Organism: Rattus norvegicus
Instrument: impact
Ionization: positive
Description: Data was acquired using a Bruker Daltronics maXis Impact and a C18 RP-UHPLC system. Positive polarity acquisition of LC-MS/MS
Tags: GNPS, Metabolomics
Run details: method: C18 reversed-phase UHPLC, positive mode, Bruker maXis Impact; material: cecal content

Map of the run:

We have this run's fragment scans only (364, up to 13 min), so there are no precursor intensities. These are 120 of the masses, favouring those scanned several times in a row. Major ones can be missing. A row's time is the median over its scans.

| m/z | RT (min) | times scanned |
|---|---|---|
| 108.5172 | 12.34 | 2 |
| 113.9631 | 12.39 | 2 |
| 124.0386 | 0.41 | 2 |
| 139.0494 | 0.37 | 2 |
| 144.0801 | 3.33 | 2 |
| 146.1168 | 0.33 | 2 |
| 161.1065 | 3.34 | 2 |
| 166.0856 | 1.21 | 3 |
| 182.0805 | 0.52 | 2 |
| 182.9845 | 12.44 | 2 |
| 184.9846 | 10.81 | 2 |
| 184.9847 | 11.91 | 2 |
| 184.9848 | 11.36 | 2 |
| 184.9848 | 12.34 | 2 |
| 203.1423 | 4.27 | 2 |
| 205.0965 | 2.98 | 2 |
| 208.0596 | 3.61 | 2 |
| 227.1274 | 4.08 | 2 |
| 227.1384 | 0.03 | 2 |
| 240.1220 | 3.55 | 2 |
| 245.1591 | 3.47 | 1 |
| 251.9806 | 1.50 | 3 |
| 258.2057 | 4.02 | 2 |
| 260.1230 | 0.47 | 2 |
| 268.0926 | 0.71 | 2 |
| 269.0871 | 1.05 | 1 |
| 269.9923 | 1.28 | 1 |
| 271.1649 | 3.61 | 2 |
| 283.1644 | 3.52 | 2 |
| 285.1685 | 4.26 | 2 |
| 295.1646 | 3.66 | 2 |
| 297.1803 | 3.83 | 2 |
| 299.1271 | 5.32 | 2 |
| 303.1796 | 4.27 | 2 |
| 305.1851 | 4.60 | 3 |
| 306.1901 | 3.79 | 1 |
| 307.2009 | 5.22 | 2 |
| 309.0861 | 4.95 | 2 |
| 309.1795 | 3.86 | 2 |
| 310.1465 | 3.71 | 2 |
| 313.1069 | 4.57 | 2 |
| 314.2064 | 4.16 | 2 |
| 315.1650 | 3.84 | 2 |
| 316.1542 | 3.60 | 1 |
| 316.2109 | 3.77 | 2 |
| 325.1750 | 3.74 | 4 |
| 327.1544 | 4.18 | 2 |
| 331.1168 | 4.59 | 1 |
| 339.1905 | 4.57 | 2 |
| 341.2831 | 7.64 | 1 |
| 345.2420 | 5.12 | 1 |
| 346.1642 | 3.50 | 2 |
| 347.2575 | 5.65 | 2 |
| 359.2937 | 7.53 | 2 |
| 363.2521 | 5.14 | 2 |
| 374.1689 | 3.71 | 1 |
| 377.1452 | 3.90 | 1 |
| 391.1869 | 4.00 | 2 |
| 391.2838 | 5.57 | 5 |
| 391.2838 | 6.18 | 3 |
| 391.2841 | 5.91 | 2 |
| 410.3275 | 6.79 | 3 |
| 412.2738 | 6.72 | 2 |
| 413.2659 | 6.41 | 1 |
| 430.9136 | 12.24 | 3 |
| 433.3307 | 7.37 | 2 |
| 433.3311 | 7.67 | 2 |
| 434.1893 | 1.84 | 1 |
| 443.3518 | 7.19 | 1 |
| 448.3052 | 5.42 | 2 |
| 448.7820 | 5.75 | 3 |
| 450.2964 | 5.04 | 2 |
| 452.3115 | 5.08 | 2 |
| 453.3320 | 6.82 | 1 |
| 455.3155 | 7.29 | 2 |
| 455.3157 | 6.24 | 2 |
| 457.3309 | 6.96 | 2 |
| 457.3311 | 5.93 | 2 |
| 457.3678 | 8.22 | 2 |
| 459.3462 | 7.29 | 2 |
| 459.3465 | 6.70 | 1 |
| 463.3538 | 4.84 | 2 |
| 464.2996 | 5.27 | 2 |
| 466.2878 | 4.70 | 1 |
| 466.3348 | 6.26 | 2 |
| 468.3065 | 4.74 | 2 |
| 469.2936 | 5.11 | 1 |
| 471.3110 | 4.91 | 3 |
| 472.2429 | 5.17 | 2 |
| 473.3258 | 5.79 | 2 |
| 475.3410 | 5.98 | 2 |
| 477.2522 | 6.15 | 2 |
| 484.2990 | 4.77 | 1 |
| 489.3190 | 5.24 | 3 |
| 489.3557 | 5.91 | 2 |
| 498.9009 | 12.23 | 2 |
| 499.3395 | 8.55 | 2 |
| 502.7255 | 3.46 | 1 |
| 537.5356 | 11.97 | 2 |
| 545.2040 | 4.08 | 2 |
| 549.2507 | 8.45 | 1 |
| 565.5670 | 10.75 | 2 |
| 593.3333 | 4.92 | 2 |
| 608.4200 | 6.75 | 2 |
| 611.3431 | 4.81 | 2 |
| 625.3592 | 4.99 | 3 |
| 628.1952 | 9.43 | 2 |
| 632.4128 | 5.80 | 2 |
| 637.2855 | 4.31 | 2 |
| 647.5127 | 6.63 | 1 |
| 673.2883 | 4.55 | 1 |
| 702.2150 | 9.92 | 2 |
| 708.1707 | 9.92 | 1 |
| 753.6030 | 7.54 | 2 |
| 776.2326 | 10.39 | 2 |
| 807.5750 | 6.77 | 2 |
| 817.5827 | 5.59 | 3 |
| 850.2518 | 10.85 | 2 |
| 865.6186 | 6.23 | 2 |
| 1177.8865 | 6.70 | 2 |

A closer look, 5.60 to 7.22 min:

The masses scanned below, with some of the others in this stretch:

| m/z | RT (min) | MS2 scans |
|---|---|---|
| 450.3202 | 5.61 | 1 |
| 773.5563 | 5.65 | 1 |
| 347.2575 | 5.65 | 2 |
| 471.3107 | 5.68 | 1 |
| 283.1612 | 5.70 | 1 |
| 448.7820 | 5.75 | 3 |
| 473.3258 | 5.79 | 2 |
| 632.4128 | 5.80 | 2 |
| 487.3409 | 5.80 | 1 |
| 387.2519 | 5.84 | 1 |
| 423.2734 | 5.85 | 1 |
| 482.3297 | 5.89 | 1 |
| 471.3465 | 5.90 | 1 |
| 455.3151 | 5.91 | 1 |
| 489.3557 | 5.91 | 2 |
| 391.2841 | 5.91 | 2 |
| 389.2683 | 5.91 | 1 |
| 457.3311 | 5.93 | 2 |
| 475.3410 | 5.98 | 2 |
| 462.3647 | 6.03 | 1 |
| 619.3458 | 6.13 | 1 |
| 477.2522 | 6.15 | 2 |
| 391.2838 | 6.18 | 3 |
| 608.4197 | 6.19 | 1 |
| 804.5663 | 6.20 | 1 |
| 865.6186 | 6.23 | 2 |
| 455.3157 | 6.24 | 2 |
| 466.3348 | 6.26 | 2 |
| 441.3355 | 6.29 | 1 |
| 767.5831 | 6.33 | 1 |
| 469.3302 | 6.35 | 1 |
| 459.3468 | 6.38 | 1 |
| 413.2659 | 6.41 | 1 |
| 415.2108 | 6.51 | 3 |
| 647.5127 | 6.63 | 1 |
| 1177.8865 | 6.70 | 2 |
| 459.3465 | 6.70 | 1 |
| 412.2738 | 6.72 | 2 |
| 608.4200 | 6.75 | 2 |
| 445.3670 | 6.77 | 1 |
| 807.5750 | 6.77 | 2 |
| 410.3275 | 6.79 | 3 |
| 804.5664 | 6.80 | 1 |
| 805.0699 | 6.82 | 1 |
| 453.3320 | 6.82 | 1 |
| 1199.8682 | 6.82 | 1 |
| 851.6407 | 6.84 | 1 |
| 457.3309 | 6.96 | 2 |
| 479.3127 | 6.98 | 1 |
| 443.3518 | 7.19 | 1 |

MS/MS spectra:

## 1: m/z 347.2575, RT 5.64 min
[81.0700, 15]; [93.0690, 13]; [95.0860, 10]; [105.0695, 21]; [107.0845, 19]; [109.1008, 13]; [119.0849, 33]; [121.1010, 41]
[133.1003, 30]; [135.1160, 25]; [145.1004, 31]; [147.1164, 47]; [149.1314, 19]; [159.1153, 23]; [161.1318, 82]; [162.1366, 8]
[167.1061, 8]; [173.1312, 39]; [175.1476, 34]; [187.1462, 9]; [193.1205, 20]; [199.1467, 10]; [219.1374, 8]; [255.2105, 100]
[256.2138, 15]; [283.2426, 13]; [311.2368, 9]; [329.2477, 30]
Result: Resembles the [M+H-2H2O]+ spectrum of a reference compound (CC(C(O)CC(=O)O)C1CCC2C3C(O)CC4CC(O)CCC4(C)C3CCC12C, m/z 373.2737); the precursor differs by -C2H2. 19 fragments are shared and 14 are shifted. Ion formula C22H35O3+. The link is tentative.
Assigned peaks: 329.2477: C22H33O2+; 311.2368: C22H31O+; 255.2105: C19H27+; 219.1374: C14H19O2+; 199.1467: C15H19+; 193.1205: C12H17O2+; 187.1462: C14H19+; 175.1476: C13H19+; 173.1312: C13H17+; 167.1061: C10H15O2+; 161.1318: C12H17+; 159.1153: C12H15+; 149.1314: C11H17+; 147.1164: C11H15+; 145.1004: C11H13+; 135.1160: C10H15+; 133.1003: C10H13+; 121.1010: C9H13+; 119.0849: C9H11+; 109.1008: C8H13+; 107.0845: C8H11+; 105.0695: C8H9+; 95.0860: C7H11+; 93.0690: C7H9+; 81.0700: C6H9+

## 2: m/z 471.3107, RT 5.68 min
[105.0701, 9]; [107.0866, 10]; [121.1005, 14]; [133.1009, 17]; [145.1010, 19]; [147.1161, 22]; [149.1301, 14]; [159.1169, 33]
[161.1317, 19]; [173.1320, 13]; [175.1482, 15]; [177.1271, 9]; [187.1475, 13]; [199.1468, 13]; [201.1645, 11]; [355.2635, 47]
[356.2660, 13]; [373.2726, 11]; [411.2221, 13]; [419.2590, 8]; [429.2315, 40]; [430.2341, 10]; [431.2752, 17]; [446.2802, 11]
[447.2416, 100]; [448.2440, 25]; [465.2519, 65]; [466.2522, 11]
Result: Tentative composition C29H43O5+. This ion alone may not settle the call. Some main peaks are unassigned, so the spectrum may be mixed.

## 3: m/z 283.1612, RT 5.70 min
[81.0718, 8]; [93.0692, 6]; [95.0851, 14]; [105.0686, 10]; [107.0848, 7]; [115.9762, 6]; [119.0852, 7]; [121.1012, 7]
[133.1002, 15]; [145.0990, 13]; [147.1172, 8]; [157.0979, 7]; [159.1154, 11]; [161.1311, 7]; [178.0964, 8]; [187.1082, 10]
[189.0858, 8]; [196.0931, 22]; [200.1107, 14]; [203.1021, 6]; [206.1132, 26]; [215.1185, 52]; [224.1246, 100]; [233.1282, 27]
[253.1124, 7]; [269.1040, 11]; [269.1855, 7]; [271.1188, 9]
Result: Small ions: 95.0851 C7H11+.

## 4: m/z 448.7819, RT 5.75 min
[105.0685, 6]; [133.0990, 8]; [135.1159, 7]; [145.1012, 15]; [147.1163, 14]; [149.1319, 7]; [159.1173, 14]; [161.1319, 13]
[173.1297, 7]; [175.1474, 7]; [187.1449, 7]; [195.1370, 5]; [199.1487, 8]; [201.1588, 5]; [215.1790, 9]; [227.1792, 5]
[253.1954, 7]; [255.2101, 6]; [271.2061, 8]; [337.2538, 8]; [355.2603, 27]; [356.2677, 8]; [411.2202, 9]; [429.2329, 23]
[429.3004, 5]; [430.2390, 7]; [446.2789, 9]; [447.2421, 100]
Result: Small ions: 161.1319 C12H17+, 149.1319 C11H17+, 147.1163 C11H15+, 145.1012 C11H13+, 135.1159 C10H15+.

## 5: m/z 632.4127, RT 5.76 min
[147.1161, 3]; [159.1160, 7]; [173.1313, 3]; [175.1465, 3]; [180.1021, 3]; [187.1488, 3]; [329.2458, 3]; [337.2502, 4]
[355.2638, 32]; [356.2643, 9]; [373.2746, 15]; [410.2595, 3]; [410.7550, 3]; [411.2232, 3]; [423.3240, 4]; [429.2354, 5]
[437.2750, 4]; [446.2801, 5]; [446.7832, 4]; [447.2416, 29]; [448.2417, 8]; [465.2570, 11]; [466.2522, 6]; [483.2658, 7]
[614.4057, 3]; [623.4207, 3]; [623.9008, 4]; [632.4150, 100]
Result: Small ions: 173.1313 C13H17+, 159.1160 C12H15+, 147.1161 C11H15+.

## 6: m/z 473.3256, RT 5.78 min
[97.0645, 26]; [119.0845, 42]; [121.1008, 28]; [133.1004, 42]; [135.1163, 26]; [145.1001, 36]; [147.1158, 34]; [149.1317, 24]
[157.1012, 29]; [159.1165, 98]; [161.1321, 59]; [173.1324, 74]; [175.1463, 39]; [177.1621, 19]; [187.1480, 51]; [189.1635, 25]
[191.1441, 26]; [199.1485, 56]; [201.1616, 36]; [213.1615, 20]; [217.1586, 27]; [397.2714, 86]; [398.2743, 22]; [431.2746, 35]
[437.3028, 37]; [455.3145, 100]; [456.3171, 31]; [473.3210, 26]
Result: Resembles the [M+H]+ spectrum of a known compound (C=C(C)C1CCC2(C(=O)O)CCC3(C)C(CCC4C5(C)CCC(=O)C(C)(C)C5C(O)CC43C)C12, m/z 471.3469); the precursor differs by +O -CH2. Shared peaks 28, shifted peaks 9. So [M+H]+ of C29H44O5. The link is tentative.
Assigned peaks: 473.3210: C29H45O5+ (precursor); 455.3145: C29H43O4+; 437.3028: C29H41O3+; 217.1586: C15H21O+; 213.1615: C16H21+; 201.1616: C15H21+; 199.1485: C15H19+; 189.1635: C14H21+; 187.1480: C14H19+; 177.1621: C13H21+; 175.1463: C13H19+; 173.1324: C13H17+; 161.1321: C12H17+; 159.1165: C12H15+; 157.1012: C12H13+; 149.1317: C11H17+; 147.1158: C11H15+; 145.1001: C11H13+; 135.1163: C10H15+; 133.1004: C10H13+; 121.1008: C9H13+; 119.0845: C9H11+; 97.0645: C6H9O+

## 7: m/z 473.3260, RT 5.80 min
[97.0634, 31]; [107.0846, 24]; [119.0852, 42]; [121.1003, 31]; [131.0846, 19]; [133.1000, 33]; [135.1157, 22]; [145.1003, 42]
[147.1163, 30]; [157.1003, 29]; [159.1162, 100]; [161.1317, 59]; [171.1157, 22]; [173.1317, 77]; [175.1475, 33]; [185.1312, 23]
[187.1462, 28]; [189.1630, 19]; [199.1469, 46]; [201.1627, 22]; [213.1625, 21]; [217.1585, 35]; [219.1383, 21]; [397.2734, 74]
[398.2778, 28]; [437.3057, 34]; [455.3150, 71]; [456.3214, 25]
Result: Ion formula C29H45O5+; adduct and structure open.
Assigned peaks: 456.3214: C29H44O4+•; 455.3150: C29H43O4+; 437.3057: C29H41O3+; 397.2734: C26H37O3+; 219.1383: C14H19O2+; 217.1585: C15H21O+; 213.1625: C16H21+; 201.1627: C15H21+; 199.1469: C15H19+; 189.1630: C14H21+; 187.1462: C14H19+; 185.1312: C14H17+; 175.1475: C13H19+; 173.1317: C13H17+; 171.1157: C13H15+; 161.1317: C12H17+; 159.1162: C12H15+; 157.1003: C12H13+; 147.1163: C11H15+; 145.1003: C11H13+; 135.1157: C10H15+; 133.1000: C10H13+; 131.0846: C10H11+; 121.1003: C9H13+; 119.0852: C9H11+; 107.0846: C8H11+; 97.0634: C6H9O+

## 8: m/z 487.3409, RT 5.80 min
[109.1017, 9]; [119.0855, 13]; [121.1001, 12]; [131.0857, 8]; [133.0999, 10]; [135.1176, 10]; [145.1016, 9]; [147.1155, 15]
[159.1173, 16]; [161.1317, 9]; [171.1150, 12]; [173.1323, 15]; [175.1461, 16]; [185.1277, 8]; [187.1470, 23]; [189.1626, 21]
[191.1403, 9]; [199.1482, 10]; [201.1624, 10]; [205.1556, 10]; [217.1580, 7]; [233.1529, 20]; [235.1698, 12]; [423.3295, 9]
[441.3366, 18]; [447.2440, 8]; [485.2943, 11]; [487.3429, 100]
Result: Ion formula C30H47O5+; adduct and structure open.
Assigned peaks: 487.3429: C30H47O5+ (precursor); 441.3366: C29H45O3+; 235.1698: C15H23O2+; 233.1529: C15H21O2+; 217.1580: C15H21O+; 201.1624: C15H21+; 199.1482: C15H19+; 189.1626: C14H21+; 187.1470: C14H19+; 175.1461: C13H19+; 173.1323: C13H17+; 171.1150: C13H15+; 161.1317: C12H17+; 147.1155: C11H15+; 145.1016: C11H13+; 133.0999: C10H13+; 131.0857: C10H11+; 121.1001: C9H13+; 119.0855: C9H11+; 109.1017: C8H13+

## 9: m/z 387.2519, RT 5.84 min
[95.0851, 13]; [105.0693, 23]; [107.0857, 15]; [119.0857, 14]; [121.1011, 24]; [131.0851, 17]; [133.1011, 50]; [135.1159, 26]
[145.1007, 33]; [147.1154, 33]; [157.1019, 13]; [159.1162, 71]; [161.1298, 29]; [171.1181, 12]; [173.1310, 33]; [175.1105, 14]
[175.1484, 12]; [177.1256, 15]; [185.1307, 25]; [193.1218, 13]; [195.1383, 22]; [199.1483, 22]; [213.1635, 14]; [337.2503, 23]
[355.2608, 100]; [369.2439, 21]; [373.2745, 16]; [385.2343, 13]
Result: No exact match. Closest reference: 1beta,3alpha,7alpha-Trihydroxy-5beta-cholan-24-oic Acid, CC(CCC(=O)O)C1CCC2C3C(O)CC4CC(O)CC(O)C4(C)C3CCC12C ([M+H-2H2O]+ 373.2737), shifted by +13.9793 (+O -H2). 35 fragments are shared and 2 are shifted. That gives C24H35O4+. Reads as CH2 oxidized to a carbonyl. Treat the relationship as a lead only.
Assigned peaks: 213.1635: C16H21+; 199.1483: C15H19+; 195.1383: C12H19O2+; 193.1218: C12H17O2+; 185.1307: C14H17+; 177.1256: C12H17O+; 175.1484: C13H19+; 175.1105: C12H15O+; 173.1310: C13H17+; 159.1162: C12H15+; 147.1154: C11H15+; 145.1007: C11H13+; 135.1159: C10H15+; 133.1011: C10H13+; 131.0851: C10H11+; 121.1011: C9H13+; 119.0857: C9H11+; 107.0857: C8H11+; 105.0693: C8H9+; 95.0851: C7H11+

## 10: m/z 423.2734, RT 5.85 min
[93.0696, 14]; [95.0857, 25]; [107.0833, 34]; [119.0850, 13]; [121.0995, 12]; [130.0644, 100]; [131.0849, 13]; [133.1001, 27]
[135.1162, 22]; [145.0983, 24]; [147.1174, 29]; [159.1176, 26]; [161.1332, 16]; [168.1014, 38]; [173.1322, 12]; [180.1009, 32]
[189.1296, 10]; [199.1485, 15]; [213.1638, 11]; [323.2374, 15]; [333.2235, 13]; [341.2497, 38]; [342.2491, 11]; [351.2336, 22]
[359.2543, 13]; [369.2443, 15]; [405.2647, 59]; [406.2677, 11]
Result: Tentative composition C24H39O6+. A better scan would help confirm this.

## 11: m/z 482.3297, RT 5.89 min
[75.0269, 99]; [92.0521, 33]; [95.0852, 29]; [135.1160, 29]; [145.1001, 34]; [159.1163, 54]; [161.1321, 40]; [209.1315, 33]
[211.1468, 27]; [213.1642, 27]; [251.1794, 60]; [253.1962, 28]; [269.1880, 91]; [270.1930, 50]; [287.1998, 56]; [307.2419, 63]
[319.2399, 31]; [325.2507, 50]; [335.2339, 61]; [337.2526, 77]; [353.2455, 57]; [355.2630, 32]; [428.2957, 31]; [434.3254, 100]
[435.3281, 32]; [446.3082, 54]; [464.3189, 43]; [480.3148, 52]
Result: Tentatively CSCCNC(=O)CCC(C)C1CCC2C3C(O)C(O)C4CC(O)CCC4(C)C3CCC12C (C27H47NO4S, [M+H]+). Likely class: Steroids and steroid derivatives.
Assigned peaks: 464.3189: C27H46NO3S+; 446.3082: C27H44NO2S+; 434.3254: C26H44NO4+; 428.2957: C27H42NOS+; 353.2455: C24H33O2+; 335.2339: C24H31O+; 319.2399: C24H31+; 307.2419: C20H35S+; 287.1998: C19H27O2+; 253.1962: C16H29S+; 251.1794: C19H23+; 213.1642: C16H21+; 211.1468: C16H19+; 209.1315: C16H17+; 161.1321: C12H17+; 159.1163: C12H15+; 145.1001: C11H13+; 135.1160: C10H15+; 95.0852: C7H11+; 92.0521: C3H10NS+; 75.0269: C3H7S+
Structure candidates for C27H47NO4S [M+H]+, most likely first: CSCCNC(=O)CCC(C)C1CCC2C3C(O)C(O)C4CC(O)CCC4(C)C3CCC12C: 50%; CSCCNC(=O)CCC(C)C1CCC2C3C(O)CC4CC(O)CCC4(C)C3CC(O)C12C: 11%; CSCCNC1CCC2(C)C(C1)CC(O)C1C2CC(O)C2(C)C(C(C)CCC(=O)O)CCC12: 4%; something else: 35%

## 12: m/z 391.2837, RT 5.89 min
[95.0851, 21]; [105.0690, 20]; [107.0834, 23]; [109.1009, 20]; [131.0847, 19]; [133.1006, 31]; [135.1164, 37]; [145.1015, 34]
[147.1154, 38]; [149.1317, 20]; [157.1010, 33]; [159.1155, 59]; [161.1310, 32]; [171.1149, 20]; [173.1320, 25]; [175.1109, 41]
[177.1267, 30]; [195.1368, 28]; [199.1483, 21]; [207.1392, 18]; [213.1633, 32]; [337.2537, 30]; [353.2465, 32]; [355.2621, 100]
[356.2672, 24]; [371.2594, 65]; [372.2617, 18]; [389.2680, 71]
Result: Ion formula C24H39O4+; adduct and structure open. Likely class: Steroids and steroid derivatives.
Assigned peaks: 355.2621: C24H35O2+; 213.1633: C16H21+; 199.1483: C15H19+; 195.1368: C12H19O2+; 177.1267: C12H17O+; 175.1109: C12H15O+; 173.1320: C13H17+; 171.1149: C13H15+; 161.1310: C12H17+; 159.1155: C12H15+; 157.1010: C12H13+; 149.1317: C11H17+; 147.1154: C11H15+; 145.1015: C11H13+; 135.1164: C10H15+; 133.1006: C10H13+; 131.0847: C10H11+; 109.1009: C8H13+; 105.0690: C8H9+; 95.0851: C7H11+

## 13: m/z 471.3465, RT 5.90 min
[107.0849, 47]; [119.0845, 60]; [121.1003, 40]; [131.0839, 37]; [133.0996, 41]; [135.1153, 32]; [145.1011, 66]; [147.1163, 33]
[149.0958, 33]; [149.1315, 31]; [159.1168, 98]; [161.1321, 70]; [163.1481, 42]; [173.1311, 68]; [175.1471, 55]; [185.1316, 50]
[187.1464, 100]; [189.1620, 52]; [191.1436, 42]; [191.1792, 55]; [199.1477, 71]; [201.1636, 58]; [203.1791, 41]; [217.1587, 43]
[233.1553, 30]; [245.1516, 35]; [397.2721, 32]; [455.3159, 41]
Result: Ion C30H47O4+, likely [M+H]+ of C30H46O4; structure open. Likely class: Prenol lipids.
Assigned peaks: 455.3159: C29H43O4+; 397.2721: C26H37O3+; 245.1516: C16H21O2+; 217.1587: C15H21O+; 203.1791: C15H23+; 201.1636: C15H21+; 199.1477: C15H19+; 191.1792: C14H23+; 189.1620: C14H21+; 187.1464: C14H19+; 185.1316: C14H17+; 175.1471: C13H19+; 173.1311: C13H17+; 163.1481: C12H19+; 161.1321: C12H17+; 159.1168: C12H15+; 149.1315: C11H17+; 149.0958: C10H13O+; 147.1163: C11H15+; 145.1011: C11H13+; 135.1153: C10H15+; 133.0996: C10H13+; 131.0839: C10H11+; 121.1003: C9H13+; 119.0845: C9H11+; 107.0849: C8H11+

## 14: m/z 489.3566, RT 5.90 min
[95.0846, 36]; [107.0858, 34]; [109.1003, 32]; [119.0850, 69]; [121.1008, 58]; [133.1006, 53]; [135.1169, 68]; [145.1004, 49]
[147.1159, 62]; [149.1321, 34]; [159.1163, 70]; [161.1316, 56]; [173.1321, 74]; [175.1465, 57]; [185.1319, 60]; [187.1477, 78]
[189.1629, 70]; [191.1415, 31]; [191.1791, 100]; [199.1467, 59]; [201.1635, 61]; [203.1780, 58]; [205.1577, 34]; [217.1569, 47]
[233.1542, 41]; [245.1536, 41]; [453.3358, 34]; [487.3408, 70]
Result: Level 3: related to the [M+H]+ ion of Platanic acid, CC(=O)C1CCC2(C(=O)O)CCC3(C)C(CCC4C5(C)CCC(O)C(C)(C)C5CCC43C)C12, with +CH2O (+30.0106 Da). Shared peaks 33, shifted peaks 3. Likely C30H48O5, observed as [M+H]+. The link is tentative.
Assigned peaks: 453.3358: C30H45O3+; 233.1542: C15H21O2+; 217.1569: C15H21O+; 205.1577: C14H21O+; 203.1780: C15H23+; 201.1635: C15H21+; 191.1791: C14H23+; 191.1415: C13H19O+; 189.1629: C14H21+; 187.1477: C14H19+; 185.1319: C14H17+; 175.1465: C13H19+; 173.1321: C13H17+; 161.1316: C12H17+; 159.1163: C12H15+; 149.1321: C11H17+; 147.1159: C11H15+; 145.1004: C11H13+; 135.1169: C10H15+; 133.1006: C10H13+; 121.1008: C9H13+; 119.0850: C9H11+; 109.1003: C8H13+; 107.0858: C8H11+; 95.0846: C7H11+

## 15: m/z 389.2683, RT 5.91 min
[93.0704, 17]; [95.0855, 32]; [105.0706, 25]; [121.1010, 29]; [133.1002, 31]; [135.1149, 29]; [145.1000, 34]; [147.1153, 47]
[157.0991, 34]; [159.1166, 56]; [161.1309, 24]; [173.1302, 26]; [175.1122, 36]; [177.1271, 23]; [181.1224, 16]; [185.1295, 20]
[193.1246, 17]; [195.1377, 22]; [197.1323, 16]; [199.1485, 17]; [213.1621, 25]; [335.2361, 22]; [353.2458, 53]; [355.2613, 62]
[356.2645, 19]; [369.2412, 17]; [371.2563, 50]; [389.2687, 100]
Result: Ion formula C24H37O4+; adduct and structure open. Likely class: Steroids and steroid derivatives.
Assigned peaks: 389.2687: C24H37O4+ (precursor); 371.2563: C24H35O3+; 353.2458: C24H33O2+; 335.2361: C24H31O+; 213.1621: C16H21+; 199.1485: C15H19+; 197.1323: C15H17+; 195.1377: C12H19O2+; 181.1224: C11H17O2+; 177.1271: C12H17O+; 175.1122: C12H15O+; 161.1309: C12H17+; 159.1166: C12H15+; 147.1153: C11H15+; 145.1000: C11H13+; 133.1002: C10H13+; 121.1010: C9H13+; 95.0855: C7H11+; 93.0704: C7H9+

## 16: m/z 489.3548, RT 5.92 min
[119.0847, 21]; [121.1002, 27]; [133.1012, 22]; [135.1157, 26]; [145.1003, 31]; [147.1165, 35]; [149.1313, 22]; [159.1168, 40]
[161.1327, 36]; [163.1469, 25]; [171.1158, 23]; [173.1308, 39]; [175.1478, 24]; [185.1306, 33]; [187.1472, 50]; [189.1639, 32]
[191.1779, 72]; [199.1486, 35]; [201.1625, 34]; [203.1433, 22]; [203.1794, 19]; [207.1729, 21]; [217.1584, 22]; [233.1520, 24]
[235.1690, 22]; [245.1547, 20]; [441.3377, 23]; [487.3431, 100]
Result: Ion formula C30H49O5+; adduct and structure open.
Assigned peaks: 235.1690: C15H23O2+; 233.1520: C15H21O2+; 217.1584: C15H21O+; 207.1729: C14H23O+; 203.1794: C15H23+; 203.1433: C14H19O+; 201.1625: C15H21+; 199.1486: C15H19+; 191.1779: C14H23+; 189.1639: C14H21+; 187.1472: C14H19+; 185.1306: C14H17+; 175.1478: C13H19+; 173.1308: C13H17+; 171.1158: C13H15+; 163.1469: C12H19+; 161.1327: C12H17+; 159.1168: C12H15+; 149.1313: C11H17+; 147.1165: C11H15+; 145.1003: C11H13+; 135.1157: C10H15+; 133.1012: C10H13+; 121.1002: C9H13+; 119.0847: C9H11+

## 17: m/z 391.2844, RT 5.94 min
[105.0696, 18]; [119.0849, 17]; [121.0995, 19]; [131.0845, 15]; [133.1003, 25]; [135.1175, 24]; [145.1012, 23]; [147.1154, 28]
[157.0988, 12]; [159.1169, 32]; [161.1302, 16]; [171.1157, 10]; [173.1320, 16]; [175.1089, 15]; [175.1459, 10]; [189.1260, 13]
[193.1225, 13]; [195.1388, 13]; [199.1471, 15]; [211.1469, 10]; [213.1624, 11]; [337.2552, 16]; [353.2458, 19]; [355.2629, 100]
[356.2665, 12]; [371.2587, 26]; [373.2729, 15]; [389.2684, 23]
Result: Ion formula C24H39O4+; adduct and structure open. Likely class: Steroids and steroid derivatives.
Assigned peaks: 373.2729: C24H37O3+; 355.2629: C24H35O2+; 213.1624: C16H21+; 211.1469: C16H19+; 199.1471: C15H19+; 193.1225: C12H17O2+; 189.1260: C13H17O+; 173.1320: C13H17+; 171.1157: C13H15+; 159.1169: C12H15+; 147.1154: C11H15+; 145.1012: C11H13+; 133.1003: C10H13+; 131.0845: C10H11+; 121.0995: C9H13+; 119.0849: C9H11+; 105.0696: C8H9+

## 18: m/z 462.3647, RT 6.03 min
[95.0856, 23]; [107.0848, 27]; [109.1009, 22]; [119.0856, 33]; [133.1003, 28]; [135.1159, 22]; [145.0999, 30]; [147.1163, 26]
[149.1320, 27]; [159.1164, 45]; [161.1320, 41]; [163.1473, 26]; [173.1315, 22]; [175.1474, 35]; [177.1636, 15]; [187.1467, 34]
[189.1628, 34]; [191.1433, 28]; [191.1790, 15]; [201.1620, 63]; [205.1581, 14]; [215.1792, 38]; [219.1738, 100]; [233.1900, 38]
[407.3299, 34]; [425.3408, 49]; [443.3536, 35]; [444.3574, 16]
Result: Tentative composition C29H49O4+. What was isolated is the M+1 isotope of that ion.

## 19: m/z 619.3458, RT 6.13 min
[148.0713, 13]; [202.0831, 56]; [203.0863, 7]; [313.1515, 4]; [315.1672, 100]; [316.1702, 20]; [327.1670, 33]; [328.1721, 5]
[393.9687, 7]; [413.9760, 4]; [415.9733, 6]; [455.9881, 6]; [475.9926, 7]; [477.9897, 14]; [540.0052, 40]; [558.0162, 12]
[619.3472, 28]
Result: Likely Stercobilinogen, CCC1C(=O)NC(Cc2[nH]c(Cc3[nH]c(CC4NC(=O)C(C)C4CC)c(C)c3CCC(=O)O)c(CCC(=O)O)c2C)C1C (C33H48N4O6, [M+Na]+).
Assigned peaks: 619.3472: C33H48N4NaO6+ (precursor); 202.0831: C10H13NNaO2+; 148.0713: C4H10N3O3+
Structure candidates for C33H48N4O6 [M+Na]+, most likely first: Stercobilinogen, CCC1C(=O)NC(Cc2[nH]c(Cc3[nH]c(CC4NC(=O)C(C)C4CC)c(C)c3CCC(=O)O)c(CCC(=O)O)c2C)C1C: 71%; something else: 29%

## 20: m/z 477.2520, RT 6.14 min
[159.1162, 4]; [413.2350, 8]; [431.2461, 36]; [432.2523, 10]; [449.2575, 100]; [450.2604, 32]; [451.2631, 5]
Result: Neutral losses: CO to 449.2575, CH2O2 to 431.2461.

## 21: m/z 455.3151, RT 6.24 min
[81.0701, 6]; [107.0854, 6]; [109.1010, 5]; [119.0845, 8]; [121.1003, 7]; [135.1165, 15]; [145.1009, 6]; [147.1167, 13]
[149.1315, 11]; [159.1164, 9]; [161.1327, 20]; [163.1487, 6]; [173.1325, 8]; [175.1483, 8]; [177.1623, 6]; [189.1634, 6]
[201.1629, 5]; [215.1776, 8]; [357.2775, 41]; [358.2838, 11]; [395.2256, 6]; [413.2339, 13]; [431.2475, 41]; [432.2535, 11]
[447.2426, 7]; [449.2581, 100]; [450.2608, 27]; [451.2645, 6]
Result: Small ions: 173.1325 C13H17+, 161.1327 C12H17+, 159.1164 C12H15+, 149.1315 C11H17+, 147.1167 C11H15+, 145.1009 C11H13+, 135.1165 C10H15+, 121.1003 C9H13+, 119.0845 C9H11+, 109.1010 C8H13+, 107.0854 C8H11+, 81.0701 C6H9+.

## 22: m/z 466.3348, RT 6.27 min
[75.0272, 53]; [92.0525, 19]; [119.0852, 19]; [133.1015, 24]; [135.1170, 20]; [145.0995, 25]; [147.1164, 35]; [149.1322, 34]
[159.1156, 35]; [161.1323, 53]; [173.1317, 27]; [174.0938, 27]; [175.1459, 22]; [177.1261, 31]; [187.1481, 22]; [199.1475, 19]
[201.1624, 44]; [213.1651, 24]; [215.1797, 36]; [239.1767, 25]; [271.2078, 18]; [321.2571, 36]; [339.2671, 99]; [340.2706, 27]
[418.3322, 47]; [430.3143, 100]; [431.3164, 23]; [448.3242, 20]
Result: [M+H]+ of C27H47NO3S; a weak lead is CSCCNC(=O)CCC(C)C1CCC2C3CCC4CC(O)CCC4(C)C3CC(O)C12C or something close to it. Likely class: Steroids and steroid derivatives.
Assigned peaks: 448.3242: C27H46NO2S+; 430.3143: C27H44NOS+; 339.2671: C24H35O+; 271.2078: C16H31OS+; 239.1767: C18H23+; 215.1797: C16H23+; 213.1651: C13H25S+; 201.1624: C15H21+; 199.1475: C15H19+; 187.1481: C14H19+; 177.1261: C12H17O+; 174.0938: C8H16NOS+; 173.1317: C13H17+; 161.1323: C12H17+; 159.1156: C12H15+; 149.1322: C11H17+; 147.1164: C11H15+; 145.0995: C11H13+; 135.1170: C10H15+; 133.1015: C10H13+; 119.0852: C9H11+; 92.0525: C3H10NS+
Structure candidates for C27H47NO3S [M+H]+, most likely first: CSCCNC(=O)CCC(C)C1CCC2C3CCC4CC(O)CCC4(C)C3CC(O)C12C: 32%; CSCCNC(=O)CCC(C)C1CCC2C3C(O)CC4CC(O)CCC4(C)C3CCC12C: 6%; something else: 62%

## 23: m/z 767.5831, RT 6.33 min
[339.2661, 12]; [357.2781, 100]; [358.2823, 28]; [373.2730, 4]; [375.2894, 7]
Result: Ion C48H79O7+, likely [M+H]+ of C48H78O7; structure open. Likely class: Steroids and steroid derivatives.
Assigned peaks: 375.2894: C24H39O3+; 373.2730: C24H37O3+; 357.2781: C24H37O2+; 339.2661: C24H35O+
Structure candidates for C48H78O7 [M+H]+, most likely first: CC(CCC(=O)OC1CCC2(C)C(C1)CC(O)C1C2CCC2(C)C(C(C)CCC(=O)O)CCC12)C1CCC2C3C(O)CC4CC(O)CCC4(C)C3CCC12C: 12%; CC(CCC(=O)OC1CCC2(C)C(CCC3C2CC(O)C2(C)C(C(C)CCC(=O)O)CCC32)C1)C1CCC2C3CCC4CC(O)CCC4(C)C3CC(O)C12C: 8%; CC(CCC(=O)O)C1CCC2C3C(O)CC4CC(OC(=O)CCC(C)C5CCC6C7CCC8CC(O)CCC8(C)C7CC(O)C56C)CCC4(C)C3CCC12C: 3%; CC(CCC(=O)OC1CCC2(C)C(C1)CC(O)C1C2CCC2(C)C(C(C)CCC(=O)O)CCC12)C1CCC2C3CC(O)C4CC(O)CCC4(C)C3CCC12C: 3%; CC(CCC(=O)OC1CC2CC(O)CCC2(C)C2CCC3(C)C(C(C)CCC(=O)O)CCC3C12)C1CCC2C3C(O)CC4CC(O)CCC4(C)C3CCC12C: 3%; something else: 71%

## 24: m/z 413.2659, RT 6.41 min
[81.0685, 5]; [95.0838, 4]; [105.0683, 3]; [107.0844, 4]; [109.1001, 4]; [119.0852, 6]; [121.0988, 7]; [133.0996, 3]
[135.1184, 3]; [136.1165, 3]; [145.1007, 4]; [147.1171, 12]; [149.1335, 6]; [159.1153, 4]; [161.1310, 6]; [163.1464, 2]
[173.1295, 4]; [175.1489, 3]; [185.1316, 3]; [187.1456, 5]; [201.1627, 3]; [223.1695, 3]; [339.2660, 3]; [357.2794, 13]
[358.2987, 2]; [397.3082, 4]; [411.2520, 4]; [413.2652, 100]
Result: Tentative composition C24H38NaO4+. Likely class: Steroids and steroid derivatives.
Assigned peaks: 413.2652: C24H38NaO4+ (precursor); 223.1695: C14H23O2+; 201.1627: C15H21+; 185.1316: C14H17+; 163.1464: C12H19+; 161.1310: C12H17+; 159.1153: C12H15+; 147.1171: C11H15+; 145.1007: C11H13+; 133.0996: C10H13+; 119.0852: C9H11+; 109.1001: C8H13+; 107.0844: C8H11+; 105.0683: C8H9+; 81.0685: C6H9+
Structure candidates for C24H38O4 [M+Na]+, most likely first: CC(CCC(=O)O)C1CCC2C3CC(=O)C4CC(O)CCC4(C)C3CCC12C: 10%; 7alpha-hydroxy-3-oxo-5beta-cholan-24-oate, CC(CCC(=O)O)C1CCC2C3C(O)CC4CC(=O)CCC4(C)C3CCC12C: 8%; Apocholic acid, CC(CCC(=O)O)C1CCC2=C3CCC4CC(O)CCC4(C)C3CC(O)C21C: 8%; something else: 74%

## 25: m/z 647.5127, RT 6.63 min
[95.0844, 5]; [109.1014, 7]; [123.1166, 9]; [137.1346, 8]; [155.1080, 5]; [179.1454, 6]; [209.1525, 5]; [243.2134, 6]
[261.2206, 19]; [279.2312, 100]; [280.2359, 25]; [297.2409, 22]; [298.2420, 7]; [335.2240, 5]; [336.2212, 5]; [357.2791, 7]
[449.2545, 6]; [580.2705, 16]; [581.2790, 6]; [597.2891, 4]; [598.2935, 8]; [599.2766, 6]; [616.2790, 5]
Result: Tentative composition C36H71O9+.
Assigned peaks: 297.2409: C18H33O3+; 279.2312: C18H31O2+; 261.2206: C18H29O+; 209.1525: C13H21O2+; 123.1166: C9H15+; 109.1014: C8H13+; 95.0844: C7H11+

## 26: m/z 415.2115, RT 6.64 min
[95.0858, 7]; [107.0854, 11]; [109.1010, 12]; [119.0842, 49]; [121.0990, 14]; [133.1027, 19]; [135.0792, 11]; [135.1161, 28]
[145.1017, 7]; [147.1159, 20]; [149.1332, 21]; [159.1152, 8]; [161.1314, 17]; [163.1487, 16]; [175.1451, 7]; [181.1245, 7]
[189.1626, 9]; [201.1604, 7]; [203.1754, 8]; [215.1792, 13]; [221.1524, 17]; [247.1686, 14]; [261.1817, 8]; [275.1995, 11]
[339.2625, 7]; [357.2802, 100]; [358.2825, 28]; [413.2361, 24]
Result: Tentative composition C24H31O6+. A better scan would help confirm this.

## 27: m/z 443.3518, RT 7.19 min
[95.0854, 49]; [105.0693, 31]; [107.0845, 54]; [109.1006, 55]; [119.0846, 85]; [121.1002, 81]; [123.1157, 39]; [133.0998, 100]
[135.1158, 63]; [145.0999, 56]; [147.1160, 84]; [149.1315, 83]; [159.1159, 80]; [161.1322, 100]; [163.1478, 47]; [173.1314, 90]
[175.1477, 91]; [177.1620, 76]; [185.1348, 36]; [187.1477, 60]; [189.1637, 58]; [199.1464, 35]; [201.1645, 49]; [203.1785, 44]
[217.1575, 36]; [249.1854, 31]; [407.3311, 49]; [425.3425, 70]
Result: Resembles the [M+H]+ spectrum of a known compound (C=C(C)C1CCC2(C(=O)O)CCC3(C)C(CCC4C5(C)CCC(=O)C(C)(C)C5C(O)CC43C)C12, m/z 471.3469); the precursor differs by -CO. 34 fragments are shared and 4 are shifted. That gives C29H46O3 ([M+H]+). The formula is firmer than the structure.
Assigned peaks: 425.3425: C29H45O2+; 407.3311: C29H43O+; 217.1575: C15H21O+; 203.1785: C15H23+; 199.1464: C15H19+; 189.1637: C14H21+; 187.1477: C14H19+; 177.1620: C13H21+; 175.1477: C13H19+; 173.1314: C13H17+; 163.1478: C12H19+; 161.1322: C12H17+; 159.1159: C12H15+; 149.1315: C11H17+; 147.1160: C11H15+; 145.0999: C11H13+; 135.1158: C10H15+; 133.0998: C10H13+; 123.1157: C9H15+; 121.1002: C9H13+; 119.0846: C9H11+; 109.1006: C8H13+; 107.0845: C8H11+; 105.0693: C8H9+; 95.0854: C7H11+

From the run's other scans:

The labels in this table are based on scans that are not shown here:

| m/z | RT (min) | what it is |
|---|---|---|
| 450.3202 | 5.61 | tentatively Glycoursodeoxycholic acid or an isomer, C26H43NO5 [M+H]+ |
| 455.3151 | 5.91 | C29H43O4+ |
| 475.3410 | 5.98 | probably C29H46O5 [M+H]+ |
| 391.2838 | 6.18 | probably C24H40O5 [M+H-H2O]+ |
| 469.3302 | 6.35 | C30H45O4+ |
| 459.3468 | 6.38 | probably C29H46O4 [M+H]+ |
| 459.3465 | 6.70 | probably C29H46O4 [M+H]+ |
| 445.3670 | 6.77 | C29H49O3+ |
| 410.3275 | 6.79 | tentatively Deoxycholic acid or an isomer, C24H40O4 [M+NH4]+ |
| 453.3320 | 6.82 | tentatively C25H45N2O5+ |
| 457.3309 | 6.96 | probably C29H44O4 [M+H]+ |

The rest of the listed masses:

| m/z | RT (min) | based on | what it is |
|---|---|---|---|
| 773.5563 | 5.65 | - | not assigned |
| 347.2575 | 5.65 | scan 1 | C22H35O3+ |
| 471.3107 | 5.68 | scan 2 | tentatively C29H43O5+ (the spectrum may be mixed) |
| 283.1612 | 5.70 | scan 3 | not assigned |
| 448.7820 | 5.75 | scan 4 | not assigned |
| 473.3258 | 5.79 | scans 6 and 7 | probably C29H44O5 [M+H]+ |
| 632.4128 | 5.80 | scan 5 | not assigned |
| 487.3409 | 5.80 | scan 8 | C30H47O5+ |
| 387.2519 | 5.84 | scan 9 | C24H35O4+ |
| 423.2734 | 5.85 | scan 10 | tentatively C24H39O6+ |
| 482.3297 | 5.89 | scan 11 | tentatively CSCCNC(=O)CCC(C)C1CCC2C3C(O)C(O)C4CC(O)CCC4(C)C3CCC12C, C27H47NO4S [M+H]+ |
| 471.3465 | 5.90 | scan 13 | probably C30H46O4 [M+H]+ |
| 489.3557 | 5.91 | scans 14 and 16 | probably C30H48O5 [M+H]+ |
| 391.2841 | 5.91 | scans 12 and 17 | C24H39O4+ |
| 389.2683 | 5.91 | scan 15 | C24H37O4+ |
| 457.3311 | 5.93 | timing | probably [M+H-H2O]+ of the molecule that gives 475.3410 (C29H46O5) |
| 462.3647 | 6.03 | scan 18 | perhaps an isotope peak of C29H49O4+ |
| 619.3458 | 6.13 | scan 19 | likely Stercobilinogen, C33H48N4O6 [M+Na]+ |
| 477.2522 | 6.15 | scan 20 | not assigned |
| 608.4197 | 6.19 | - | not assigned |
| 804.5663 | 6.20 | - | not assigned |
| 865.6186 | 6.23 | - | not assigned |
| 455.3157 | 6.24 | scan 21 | not assigned |
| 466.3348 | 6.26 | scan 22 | tentatively CSCCNC(=O)CCC(C)C1CCC2C3CCC4CC(O)CCC4(C)C3CC(O)C12C or an isomer, C27H47NO3S [M+H]+ |
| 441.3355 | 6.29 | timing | probably [M+H-H2O]+ of the molecule that gives 459.3468 (C29H46O4) |
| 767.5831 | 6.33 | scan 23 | probably C48H78O7 [M+H]+ |
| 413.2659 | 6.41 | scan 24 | tentatively C24H38NaO4+ |
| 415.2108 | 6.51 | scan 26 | tentatively C24H31O6+ |
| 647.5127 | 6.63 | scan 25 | tentatively C36H71O9+ |
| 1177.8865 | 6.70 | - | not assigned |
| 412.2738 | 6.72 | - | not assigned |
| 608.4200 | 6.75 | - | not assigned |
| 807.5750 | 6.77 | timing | probably [2M+Na]+ of the molecule that gives 410.3275 (tentatively Deoxycholic acid or an isomer) |
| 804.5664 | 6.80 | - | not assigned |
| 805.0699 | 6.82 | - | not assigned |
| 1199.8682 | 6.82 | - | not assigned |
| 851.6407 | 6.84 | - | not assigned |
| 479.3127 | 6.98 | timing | probably [M+Na]+ of the molecule that gives 457.3309 (C29H44O4) |
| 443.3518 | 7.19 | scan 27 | probably C29H46O3 [M+H]+ |

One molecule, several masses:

- At 5.98 min, 2 masses probably come from one molecule, C29H46O5: 475.3410 [M+H]+ and 457.3311 [M+H-H2O]+.
- At 6.38 min, 2 masses probably come from one molecule, C29H46O4: 459.3468 [M+H]+ and 441.3355 [M+H-H2O]+.
- At 6.79 min, 2 masses probably come from one molecule, tentatively Deoxycholic acid or an isomer (C24H40O4): 410.3275 [M+NH4]+ and 807.5750 [2M+Na]+.
- At 6.96 min, 2 masses probably come from one molecule, C29H44O4: 457.3309 [M+H]+ and 479.3127 [M+Na]+.